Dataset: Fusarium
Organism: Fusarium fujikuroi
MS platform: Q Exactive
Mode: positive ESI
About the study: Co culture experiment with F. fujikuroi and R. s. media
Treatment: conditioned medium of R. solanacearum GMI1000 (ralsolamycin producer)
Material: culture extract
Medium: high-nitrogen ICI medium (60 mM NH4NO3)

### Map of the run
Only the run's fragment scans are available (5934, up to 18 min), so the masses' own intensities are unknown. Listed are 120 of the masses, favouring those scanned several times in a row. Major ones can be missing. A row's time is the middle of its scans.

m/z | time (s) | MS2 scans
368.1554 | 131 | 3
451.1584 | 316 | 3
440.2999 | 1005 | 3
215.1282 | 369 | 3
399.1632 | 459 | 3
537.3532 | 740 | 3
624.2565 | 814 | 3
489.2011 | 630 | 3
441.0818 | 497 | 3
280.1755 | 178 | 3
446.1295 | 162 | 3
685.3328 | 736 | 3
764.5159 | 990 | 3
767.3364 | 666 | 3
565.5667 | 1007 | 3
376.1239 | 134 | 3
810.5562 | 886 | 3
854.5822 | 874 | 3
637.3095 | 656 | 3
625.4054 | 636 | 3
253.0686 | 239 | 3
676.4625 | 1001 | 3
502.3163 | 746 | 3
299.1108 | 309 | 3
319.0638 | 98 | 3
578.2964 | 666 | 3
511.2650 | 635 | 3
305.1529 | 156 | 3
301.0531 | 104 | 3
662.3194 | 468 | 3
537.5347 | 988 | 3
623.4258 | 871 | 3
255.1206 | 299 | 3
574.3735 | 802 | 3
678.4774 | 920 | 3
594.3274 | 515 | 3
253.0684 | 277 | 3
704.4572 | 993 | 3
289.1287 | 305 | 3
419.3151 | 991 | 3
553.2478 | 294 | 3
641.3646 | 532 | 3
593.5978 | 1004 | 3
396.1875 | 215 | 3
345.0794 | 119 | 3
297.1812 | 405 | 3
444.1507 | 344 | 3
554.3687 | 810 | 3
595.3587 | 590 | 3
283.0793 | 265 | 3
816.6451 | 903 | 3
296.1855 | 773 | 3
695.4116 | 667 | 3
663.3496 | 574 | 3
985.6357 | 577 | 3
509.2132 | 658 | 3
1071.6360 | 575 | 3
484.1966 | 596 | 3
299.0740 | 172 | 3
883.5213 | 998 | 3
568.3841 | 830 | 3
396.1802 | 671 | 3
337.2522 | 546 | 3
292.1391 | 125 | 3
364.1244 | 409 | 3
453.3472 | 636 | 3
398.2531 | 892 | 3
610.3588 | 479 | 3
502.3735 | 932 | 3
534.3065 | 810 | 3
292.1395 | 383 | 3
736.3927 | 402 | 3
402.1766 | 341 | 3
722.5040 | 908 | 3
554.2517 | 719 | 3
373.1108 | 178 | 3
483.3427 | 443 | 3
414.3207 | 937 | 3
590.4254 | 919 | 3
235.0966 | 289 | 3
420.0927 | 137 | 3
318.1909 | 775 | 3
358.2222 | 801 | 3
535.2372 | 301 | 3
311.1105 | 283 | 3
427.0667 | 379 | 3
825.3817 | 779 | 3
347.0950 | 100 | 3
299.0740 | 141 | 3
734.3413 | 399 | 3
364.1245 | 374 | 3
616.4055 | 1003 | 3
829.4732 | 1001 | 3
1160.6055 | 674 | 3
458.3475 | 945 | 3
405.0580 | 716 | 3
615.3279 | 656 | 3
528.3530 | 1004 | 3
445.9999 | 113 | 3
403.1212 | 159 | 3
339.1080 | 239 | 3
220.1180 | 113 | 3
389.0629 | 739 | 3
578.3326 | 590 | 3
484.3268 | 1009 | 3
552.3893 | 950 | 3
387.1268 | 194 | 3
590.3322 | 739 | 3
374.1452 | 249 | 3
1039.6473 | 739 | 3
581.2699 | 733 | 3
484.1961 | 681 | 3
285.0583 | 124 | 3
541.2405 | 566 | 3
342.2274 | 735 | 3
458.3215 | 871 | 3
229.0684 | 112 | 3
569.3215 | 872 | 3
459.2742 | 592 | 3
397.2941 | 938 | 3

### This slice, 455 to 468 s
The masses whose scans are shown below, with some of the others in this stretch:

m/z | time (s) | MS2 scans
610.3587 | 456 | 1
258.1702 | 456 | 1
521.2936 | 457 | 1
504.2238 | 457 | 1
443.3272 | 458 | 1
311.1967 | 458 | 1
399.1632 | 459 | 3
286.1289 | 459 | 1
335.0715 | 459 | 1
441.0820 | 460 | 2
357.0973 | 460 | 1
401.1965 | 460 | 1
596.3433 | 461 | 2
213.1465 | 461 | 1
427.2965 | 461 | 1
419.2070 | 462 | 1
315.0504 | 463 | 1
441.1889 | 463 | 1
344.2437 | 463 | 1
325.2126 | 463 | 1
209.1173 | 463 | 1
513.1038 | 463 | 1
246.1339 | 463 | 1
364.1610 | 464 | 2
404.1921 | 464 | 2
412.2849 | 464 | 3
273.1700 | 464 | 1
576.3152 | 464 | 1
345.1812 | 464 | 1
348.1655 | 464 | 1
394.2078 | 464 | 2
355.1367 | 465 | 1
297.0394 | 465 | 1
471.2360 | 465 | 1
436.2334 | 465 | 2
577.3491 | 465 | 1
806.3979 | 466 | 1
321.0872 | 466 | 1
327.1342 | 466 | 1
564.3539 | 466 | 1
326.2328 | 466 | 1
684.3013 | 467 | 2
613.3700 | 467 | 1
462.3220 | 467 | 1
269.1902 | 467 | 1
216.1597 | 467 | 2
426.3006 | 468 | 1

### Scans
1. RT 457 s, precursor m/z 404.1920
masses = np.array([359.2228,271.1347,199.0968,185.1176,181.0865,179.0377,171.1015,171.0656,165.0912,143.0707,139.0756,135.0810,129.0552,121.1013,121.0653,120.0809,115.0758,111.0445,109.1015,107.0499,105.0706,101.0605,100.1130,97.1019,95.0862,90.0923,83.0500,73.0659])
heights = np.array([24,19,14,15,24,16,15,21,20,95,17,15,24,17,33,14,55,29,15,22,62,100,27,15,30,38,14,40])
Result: Tentative formulas, best first: C18H30NO9+, score 0.50. If C18H30NO9+: fragment formulas: 271.1347 C17H19O3+, 199.0968 C10H15O4+, 185.1176 C10H17O3+, 181.0865 C10H13O3+, 171.1015 C9H15O3+, 171.0656 C8H11O4+, 165.0912 C10H13O2+, 139.0756 C8H11O2+, 135.0810 C9H11O+, 129.0552 C6H9O3+, 121.1013 C9H13+, 121.0653 C8H9O+, 115.0758 C6H11O2+, 111.0445 C6H7O2+, 109.1015 C8H13+, 107.0499 C7H7O+, 105.0706 C8H9+, 101.0605 C5H9O2+, 97.1019 C7H13+, 95.0862 C7H11+, 83.0500 C5H7O+, 73.0659 C4H9O+. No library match.

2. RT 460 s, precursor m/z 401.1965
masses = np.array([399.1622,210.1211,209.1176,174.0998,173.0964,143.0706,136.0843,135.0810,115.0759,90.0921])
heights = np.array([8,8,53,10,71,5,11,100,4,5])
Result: Ion C23H29O6+, likely [M+H]+ of C23H28O6; structure open. Class: Benzene and substituted derivatives.
Peaks: m/z 115.0759 C6H11O2+ | m/z 135.0810 C9H11O+ | m/z 173.0964 C12H13O+ | m/z 209.1176 C12H17O3+

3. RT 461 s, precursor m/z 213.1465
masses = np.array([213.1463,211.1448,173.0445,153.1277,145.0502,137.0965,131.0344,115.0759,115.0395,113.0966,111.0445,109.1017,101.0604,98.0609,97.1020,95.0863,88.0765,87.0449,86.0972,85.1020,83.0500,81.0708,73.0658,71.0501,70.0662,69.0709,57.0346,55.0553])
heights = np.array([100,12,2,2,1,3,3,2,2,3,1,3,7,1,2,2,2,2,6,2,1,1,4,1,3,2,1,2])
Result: Small ions: 137.0965 C9H13O+, 85.1020 C6H13+. No formula scored well. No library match.

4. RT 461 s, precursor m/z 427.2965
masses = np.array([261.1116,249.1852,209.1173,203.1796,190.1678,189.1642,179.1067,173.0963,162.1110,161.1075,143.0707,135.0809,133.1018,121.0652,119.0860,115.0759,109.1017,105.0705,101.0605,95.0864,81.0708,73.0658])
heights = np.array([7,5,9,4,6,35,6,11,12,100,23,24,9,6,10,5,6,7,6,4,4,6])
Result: Small ions: 161.1075 C10H13N2+, 135.0809 C9H11O+, 133.1018 C10H13+, 121.0652 C8H9O+, 119.0860 C9H11+, 109.1017 C8H13+, 105.0705 C8H9+, 101.0605 C5H9O2+. Tentative formulas, best first: C26H39N2O3+, score 0.14. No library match.

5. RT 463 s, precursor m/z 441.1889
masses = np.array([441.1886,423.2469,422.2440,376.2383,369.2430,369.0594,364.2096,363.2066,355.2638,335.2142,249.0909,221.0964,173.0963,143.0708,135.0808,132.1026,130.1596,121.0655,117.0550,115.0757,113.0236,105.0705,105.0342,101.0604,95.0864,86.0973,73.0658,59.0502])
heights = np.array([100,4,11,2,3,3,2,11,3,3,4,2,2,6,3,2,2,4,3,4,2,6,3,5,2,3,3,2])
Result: Small ions: 135.0808 C9H11O+, 132.1026 C6H14NO2+, 130.1596 C8H20N+, 121.0655 C8H9O+, 117.0550 C5H9O3+, 115.0757 C6H11O2+, 113.0236 C5H5O3+, 105.0705 C8H9+, 101.0604 C5H9O2+, 95.0864 C7H11+, 86.0973 C5H12N+. No formula scored well. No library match.

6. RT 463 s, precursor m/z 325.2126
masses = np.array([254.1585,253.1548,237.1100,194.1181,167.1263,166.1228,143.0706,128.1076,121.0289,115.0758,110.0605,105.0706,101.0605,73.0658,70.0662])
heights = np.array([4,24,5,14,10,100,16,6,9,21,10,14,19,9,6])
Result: Tentative composition C17H29N2O4+.
Peaks: m/z 70.0662 C4H8N+ | m/z 73.0658 C4H9O+ | m/z 101.0605 C5H9O2+ | m/z 105.0706 C8H9+ | m/z 110.0605 C6H8NO+ | m/z 115.0758 C6H11O2+ | m/z 121.0289 C7H5O2+ | m/z 128.1076 C7H14NO+ | m/z 166.1228 C10H16NO+ | m/z 194.1181 C11H16NO2+ | m/z 253.1548 C13H21N2O3+ loss of C4H8O

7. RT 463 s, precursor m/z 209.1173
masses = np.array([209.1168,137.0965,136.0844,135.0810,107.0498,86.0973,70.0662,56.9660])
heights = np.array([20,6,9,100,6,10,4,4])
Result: Small ions: 137.0965 C9H13O+, 135.0810 C9H11O+, 107.0498 C7H7O+, 86.0973 C5H12N+. No formula scored well. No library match.

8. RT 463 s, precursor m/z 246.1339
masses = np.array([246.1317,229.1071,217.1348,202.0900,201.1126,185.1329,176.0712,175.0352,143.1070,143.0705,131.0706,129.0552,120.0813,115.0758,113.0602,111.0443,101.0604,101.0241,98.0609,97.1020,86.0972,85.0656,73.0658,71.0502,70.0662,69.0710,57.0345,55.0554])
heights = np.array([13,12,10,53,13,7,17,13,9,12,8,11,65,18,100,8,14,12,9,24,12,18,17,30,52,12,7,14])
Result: Tentative composition C11H20NO5+.
Peaks: m/z 55.0554 C4H7+ | m/z 57.0345 C3H5O+ | m/z 69.0710 C5H9+ | m/z 70.0662 C4H8N+ | m/z 71.0502 C4H7O+ | m/z 73.0658 C4H9O+ | m/z 85.0656 C5H9O+ | m/z 86.0972 C5H12N+ | m/z 97.1020 C7H13+ | m/z 98.0609 C5H8NO+ | m/z 101.0241 C4H5O3+ | m/z 101.0604 C5H9O2+ | m/z 111.0443 C6H7O2+ | m/z 113.0602 C6H9O2+ | m/z 115.0758 C6H11O2+ | m/z 120.0813 C8H10N+ | m/z 129.0552 C6H9O3+ | m/z 131.0706 C6H11O3+ | m/z 143.1070 C8H15O2+ | m/z 176.0712 C10H10NO2+ | m/z 201.1126 C10H17O4+ loss of CH3NO | m/z 229.1071 C11H17O5+ loss of NH3 | m/z 246.1317 C11H20NO5+ (precursor)

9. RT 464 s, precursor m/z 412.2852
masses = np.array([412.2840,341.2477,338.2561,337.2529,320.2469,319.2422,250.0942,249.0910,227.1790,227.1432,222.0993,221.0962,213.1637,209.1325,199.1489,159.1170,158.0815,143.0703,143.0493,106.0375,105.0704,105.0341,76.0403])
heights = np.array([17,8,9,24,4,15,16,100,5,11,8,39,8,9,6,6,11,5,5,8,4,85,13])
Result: Tentative composition C26H38NO3+. Another ion of the same compound would help confirm this.
Peaks: m/z 76.0403 C2H6NO2+ | m/z 105.0341 C7H5O+ | m/z 105.0704 C8H9+ | m/z 143.0493 C10H7O+ | m/z 158.0815 C7H12NO3+ | m/z 159.1170 C12H15+ | m/z 199.1489 C15H19+ | m/z 209.1325 C16H17+ | m/z 213.1637 C16H21+ | m/z 221.0962 C16H13O+ | m/z 227.1432 C16H19O+ | m/z 319.2422 C24H31+ loss of C2H7NO3 | m/z 337.2529 C24H33O+ loss of C2H5NO2 | m/z 341.2477 C23H33O2+ loss of C3H5NO | m/z 412.2840 C26H38NO3+ (precursor)

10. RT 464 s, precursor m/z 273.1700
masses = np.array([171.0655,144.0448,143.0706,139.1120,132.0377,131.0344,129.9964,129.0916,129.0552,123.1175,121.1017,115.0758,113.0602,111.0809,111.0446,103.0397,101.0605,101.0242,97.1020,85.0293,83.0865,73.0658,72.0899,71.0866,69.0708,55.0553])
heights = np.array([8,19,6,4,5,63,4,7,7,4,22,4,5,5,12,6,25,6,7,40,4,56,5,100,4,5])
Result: Tentative composition C14H25O5+.
Peaks: m/z 55.0553 C4H7+ | m/z 69.0708 C5H9+ | m/z 71.0866 C5H11+ | m/z 73.0658 C4H9O+ | m/z 83.0865 C6H11+ | m/z 85.0293 C4H5O2+ | m/z 97.1020 C7H13+ | m/z 101.0242 C4H5O3+ | m/z 101.0605 C5H9O2+ | m/z 103.0397 C4H7O3+ | m/z 111.0446 C6H7O2+ | m/z 111.0809 C7H11O+ | m/z 113.0602 C6H9O2+ | m/z 115.0758 C6H11O2+ | m/z 121.1017 C9H13+ | m/z 123.1175 C9H15+ | m/z 129.0552 C6H9O3+ | m/z 129.0916 C7H13O2+ | m/z 131.0344 C5H7O4+ | m/z 139.1120 C9H15O+ | m/z 171.0655 C8H11O4+

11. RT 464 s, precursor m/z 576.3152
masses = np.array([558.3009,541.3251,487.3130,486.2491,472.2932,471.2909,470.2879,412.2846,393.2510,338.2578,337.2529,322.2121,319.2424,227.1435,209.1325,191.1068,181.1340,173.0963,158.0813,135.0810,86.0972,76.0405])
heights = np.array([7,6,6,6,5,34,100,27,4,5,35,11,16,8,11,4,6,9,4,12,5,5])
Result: Tentative composition C29H47NNaO9+. Another ion of the same compound would help confirm this.
Peaks: m/z 76.0405 C2H6NO2+ | m/z 86.0972 C5H12N+ | m/z 135.0810 C9H11O+ | m/z 158.0813 C7H12NO3+ | m/z 173.0963 C12H13O+ | m/z 191.1068 C12H15O2+ | m/z 209.1325 C16H17+ | m/z 227.1435 C16H19O+ | m/z 337.2529 C24H33O+ | m/z 393.2510 C19H37O8+ | m/z 470.2879 C26H41NNaO5+

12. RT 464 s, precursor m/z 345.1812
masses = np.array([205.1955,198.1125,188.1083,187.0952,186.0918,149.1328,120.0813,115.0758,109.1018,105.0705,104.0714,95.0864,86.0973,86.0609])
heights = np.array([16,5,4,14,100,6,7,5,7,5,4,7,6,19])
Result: Tentative composition C19H25N2O4+.
Peaks: m/z 86.0609 C4H8NO+ | m/z 86.0973 C5H12N+ | m/z 95.0864 C7H11+ | m/z 104.0714 C4H10NO2+ | m/z 105.0705 C8H9+ | m/z 109.1018 C8H13+ | m/z 115.0758 C6H11O2+ | m/z 120.0813 C8H10N+ | m/z 149.1328 C11H17+ | m/z 186.0918 C12H12NO+ | m/z 188.1083 C12H14NO+ | m/z 198.1125 C10H16NO3+

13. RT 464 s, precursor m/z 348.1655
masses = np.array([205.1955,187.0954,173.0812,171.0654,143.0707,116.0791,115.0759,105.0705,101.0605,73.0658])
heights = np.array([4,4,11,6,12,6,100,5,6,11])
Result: Tentative composition C15H26NO8+.
Peaks: m/z 73.0658 C4H9O+ | m/z 101.0605 C5H9O2+ | m/z 105.0705 C8H9+ | m/z 115.0759 C6H11O2+ | m/z 171.0654 C8H11O4+ | m/z 173.0812 C8H13O4+

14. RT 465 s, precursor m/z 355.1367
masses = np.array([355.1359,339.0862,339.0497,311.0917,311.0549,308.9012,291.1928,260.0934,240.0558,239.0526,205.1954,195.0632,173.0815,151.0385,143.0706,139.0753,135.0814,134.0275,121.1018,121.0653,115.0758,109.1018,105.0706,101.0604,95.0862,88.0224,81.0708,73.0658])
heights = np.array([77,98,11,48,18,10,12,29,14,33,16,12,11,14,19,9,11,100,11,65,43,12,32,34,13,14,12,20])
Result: Tentative composition C15H24NaO8+. Another ion of the same compound would help confirm this.

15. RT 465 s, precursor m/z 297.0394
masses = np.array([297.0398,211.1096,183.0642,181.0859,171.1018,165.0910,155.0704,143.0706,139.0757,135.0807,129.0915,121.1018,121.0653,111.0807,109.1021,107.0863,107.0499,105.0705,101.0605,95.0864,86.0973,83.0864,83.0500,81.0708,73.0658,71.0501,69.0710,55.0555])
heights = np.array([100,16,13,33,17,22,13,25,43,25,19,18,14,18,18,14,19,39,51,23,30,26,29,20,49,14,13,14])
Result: Small ions: 129.0915 C7H13O2+, 107.0499 C7H7O+, 101.0605 C5H9O2+, 95.0864 C7H11+, 86.0973 C5H12N+, 83.0864 C6H11+, 83.0500 C5H7O+, 81.0708 C6H9+. No formula scored well. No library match.

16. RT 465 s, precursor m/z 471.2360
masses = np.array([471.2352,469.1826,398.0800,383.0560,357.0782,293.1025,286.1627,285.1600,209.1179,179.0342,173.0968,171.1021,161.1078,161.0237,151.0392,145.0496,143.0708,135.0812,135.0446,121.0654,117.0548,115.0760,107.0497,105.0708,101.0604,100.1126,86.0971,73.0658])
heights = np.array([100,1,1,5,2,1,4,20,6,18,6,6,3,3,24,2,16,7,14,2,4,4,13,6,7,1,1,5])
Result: Tentative composition C25H36NaO7+. Another ion of the same compound would help confirm this.
Peaks: m/z 73.0658 C4H9O+ | m/z 101.0604 C5H9O2+ | m/z 105.0708 C8H9+ | m/z 107.0497 C7H7O+ | m/z 115.0760 C6H11O2+ | m/z 117.0548 C5H9O3+ | m/z 121.0654 C8H9O+ | m/z 135.0446 C8H7O2+ | m/z 135.0812 C9H11O+ | m/z 145.0496 C6H9O4+ | m/z 151.0392 C8H7O3+ | m/z 161.0237 C9H5O3+ | m/z 171.1021 C9H15O3+ | m/z 173.0968 C12H13O+ | m/z 179.0342 C9H7O4+ | m/z 209.1179 C12H17O3+ | m/z 293.1025 C15H17O6+ | m/z 471.2352 C25H36NaO7+ (precursor)

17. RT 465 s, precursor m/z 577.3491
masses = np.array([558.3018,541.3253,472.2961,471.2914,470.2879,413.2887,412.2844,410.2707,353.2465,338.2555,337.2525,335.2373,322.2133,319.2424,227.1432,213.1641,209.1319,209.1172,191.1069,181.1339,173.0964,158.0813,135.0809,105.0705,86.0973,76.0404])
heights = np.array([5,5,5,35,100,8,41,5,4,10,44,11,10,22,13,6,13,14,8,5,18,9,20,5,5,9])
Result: Tentative composition C31H49N2O8+. Class: Steroids and steroid derivatives.
Peaks: m/z 76.0404 C2H6NO2+ | m/z 86.0973 C5H12N+ | m/z 105.0705 C8H9+ | m/z 135.0809 C9H11O+ | m/z 158.0813 C7H12NO3+ | m/z 173.0964 C12H13O+ | m/z 181.1339 C10H17N2O+ | m/z 191.1069 C12H15O2+ | m/z 209.1172 C12H17O3+ | m/z 213.1641 C16H21+ | m/z 227.1432 C16H19O+ | m/z 319.2424 C24H31+ | m/z 335.2373 C24H31O+ | m/z 337.2525 C24H33O+ | m/z 410.2707 C26H36NO3+ | m/z 412.2844 C26H38NO3+ | m/z 470.2879 C25H42O8+•

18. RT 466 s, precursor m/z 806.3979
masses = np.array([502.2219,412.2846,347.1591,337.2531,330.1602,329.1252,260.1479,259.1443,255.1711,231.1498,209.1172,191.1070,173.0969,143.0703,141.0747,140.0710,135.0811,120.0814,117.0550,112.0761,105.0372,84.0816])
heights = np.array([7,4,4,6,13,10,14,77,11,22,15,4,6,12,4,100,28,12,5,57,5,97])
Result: Small ions: 140.0710 C7H10NO2+, 135.0811 C9H11O+, 120.0814 C8H10N+, 117.0550 C5H9O3+, 112.0761 C6H10NO+, 84.0816 C5H10N+. No formula scored well. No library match.

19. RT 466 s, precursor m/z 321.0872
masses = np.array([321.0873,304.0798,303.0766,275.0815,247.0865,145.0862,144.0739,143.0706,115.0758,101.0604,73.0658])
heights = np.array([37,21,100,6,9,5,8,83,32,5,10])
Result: Tentative composition C18H13N2O4+.

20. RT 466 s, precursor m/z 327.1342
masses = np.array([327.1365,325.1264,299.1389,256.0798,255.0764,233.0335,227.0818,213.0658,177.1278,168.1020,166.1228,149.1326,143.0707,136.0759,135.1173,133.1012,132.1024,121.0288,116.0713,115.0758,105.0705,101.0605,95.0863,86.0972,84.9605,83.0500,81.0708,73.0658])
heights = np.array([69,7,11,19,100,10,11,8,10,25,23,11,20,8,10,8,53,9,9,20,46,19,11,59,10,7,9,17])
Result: Small ions: 149.1326 C11H17+, 136.0759 C8H10NO+, 135.1173 C10H15+, 133.1012 C10H13+, 132.1024 C6H14NO2+, 116.0713 C5H10NO2+, 115.0758 C6H11O2+, 105.0705 C8H9+, 101.0605 C5H9O2+, 95.0863 C7H11+, 86.0972 C5H12N+, 83.0500 C5H7O+, 81.0708 C6H9+. Tentative formulas, best first: C18H19N2O4+, score 0.31. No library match.

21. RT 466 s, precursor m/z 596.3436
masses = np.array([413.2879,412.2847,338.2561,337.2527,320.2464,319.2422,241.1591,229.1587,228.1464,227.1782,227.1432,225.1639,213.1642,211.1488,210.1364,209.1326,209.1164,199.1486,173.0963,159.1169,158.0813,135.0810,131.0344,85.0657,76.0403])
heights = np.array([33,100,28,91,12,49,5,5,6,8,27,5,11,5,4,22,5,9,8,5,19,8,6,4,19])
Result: Small ions: 159.1169 C12H15+, 135.0810 C9H11O+, 131.0344 C5H7O4+. No formula scored well. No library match.

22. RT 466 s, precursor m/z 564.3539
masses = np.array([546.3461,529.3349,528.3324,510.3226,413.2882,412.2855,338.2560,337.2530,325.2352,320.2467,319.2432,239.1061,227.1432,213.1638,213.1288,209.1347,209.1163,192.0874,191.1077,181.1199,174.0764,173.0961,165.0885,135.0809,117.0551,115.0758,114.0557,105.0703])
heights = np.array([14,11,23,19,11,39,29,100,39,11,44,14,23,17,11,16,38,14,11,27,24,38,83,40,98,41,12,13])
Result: Mass differences fit H2O to 546.3461. Small ions: 135.0809 C9H11O+, 117.0551 C5H9O3+, 115.0758 C6H11O2+, 114.0557 C5H8NO2+, 105.0703 C8H9+. No formula scored well. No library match.

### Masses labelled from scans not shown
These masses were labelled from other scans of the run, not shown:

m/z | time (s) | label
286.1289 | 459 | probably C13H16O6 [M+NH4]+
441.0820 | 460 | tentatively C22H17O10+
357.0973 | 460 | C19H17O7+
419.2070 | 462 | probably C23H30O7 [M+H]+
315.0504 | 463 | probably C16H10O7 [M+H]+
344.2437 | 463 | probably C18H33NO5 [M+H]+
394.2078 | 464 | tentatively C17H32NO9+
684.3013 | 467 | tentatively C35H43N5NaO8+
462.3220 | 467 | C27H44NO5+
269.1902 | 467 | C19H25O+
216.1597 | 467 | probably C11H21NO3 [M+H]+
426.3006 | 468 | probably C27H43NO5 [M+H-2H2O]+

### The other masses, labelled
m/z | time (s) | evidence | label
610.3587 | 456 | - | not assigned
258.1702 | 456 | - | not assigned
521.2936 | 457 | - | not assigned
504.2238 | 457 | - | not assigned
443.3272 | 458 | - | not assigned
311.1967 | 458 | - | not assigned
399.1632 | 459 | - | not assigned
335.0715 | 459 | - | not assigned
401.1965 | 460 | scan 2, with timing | probably [M+H-H2O]+ of the molecule that gives 419.2070 (C23H30O7)
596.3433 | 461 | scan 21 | not assigned
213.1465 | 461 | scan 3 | not assigned
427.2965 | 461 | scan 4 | not assigned
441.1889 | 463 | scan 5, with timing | probably [M+Na]+ of the molecule that gives 419.2070 (C23H30O7)
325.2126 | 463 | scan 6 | tentatively C17H29N2O4+
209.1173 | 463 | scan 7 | not assigned
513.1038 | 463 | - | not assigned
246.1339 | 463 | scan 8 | tentatively C11H20NO5+
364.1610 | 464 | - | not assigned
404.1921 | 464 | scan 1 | not assigned
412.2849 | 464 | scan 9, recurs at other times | tentatively C26H38NO3+ (perhaps background, or a peak's tail)
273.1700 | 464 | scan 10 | tentatively C14H25O5+
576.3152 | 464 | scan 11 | tentatively C29H47NNaO9+
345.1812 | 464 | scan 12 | tentatively C19H25N2O4+
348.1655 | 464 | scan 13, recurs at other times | tentatively C15H26NO8+ (perhaps background, or a peak's tail)
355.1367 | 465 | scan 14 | tentatively C15H24NaO8+
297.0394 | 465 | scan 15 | not assigned
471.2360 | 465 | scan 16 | tentatively C25H36NaO7+
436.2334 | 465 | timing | probably [M+NH4]+ of the molecule that gives 419.2070 (C23H30O7)
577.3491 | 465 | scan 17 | tentatively C31H49N2O8+
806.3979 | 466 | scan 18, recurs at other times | not assigned (perhaps background, or a peak's tail)
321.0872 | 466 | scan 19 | tentatively C18H13N2O4+
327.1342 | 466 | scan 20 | not assigned
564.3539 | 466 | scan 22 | not assigned
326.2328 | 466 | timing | probably [M+H-H2O]+ of the molecule that gives 344.2437 (C18H33NO5)
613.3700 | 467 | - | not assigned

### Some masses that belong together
- At 462 s, 4 masses probably come from one molecule, C23H30O7: 419.2070 [M+H]+, 441.1889 [M+Na]+, 436.2334 [M+NH4]+ and 401.1965 [M+H-H2O]+.
- At 463 s, 2 masses probably come from one molecule, C18H33NO5: 344.2437 [M+H]+ and 326.2328 [M+H-H2O]+.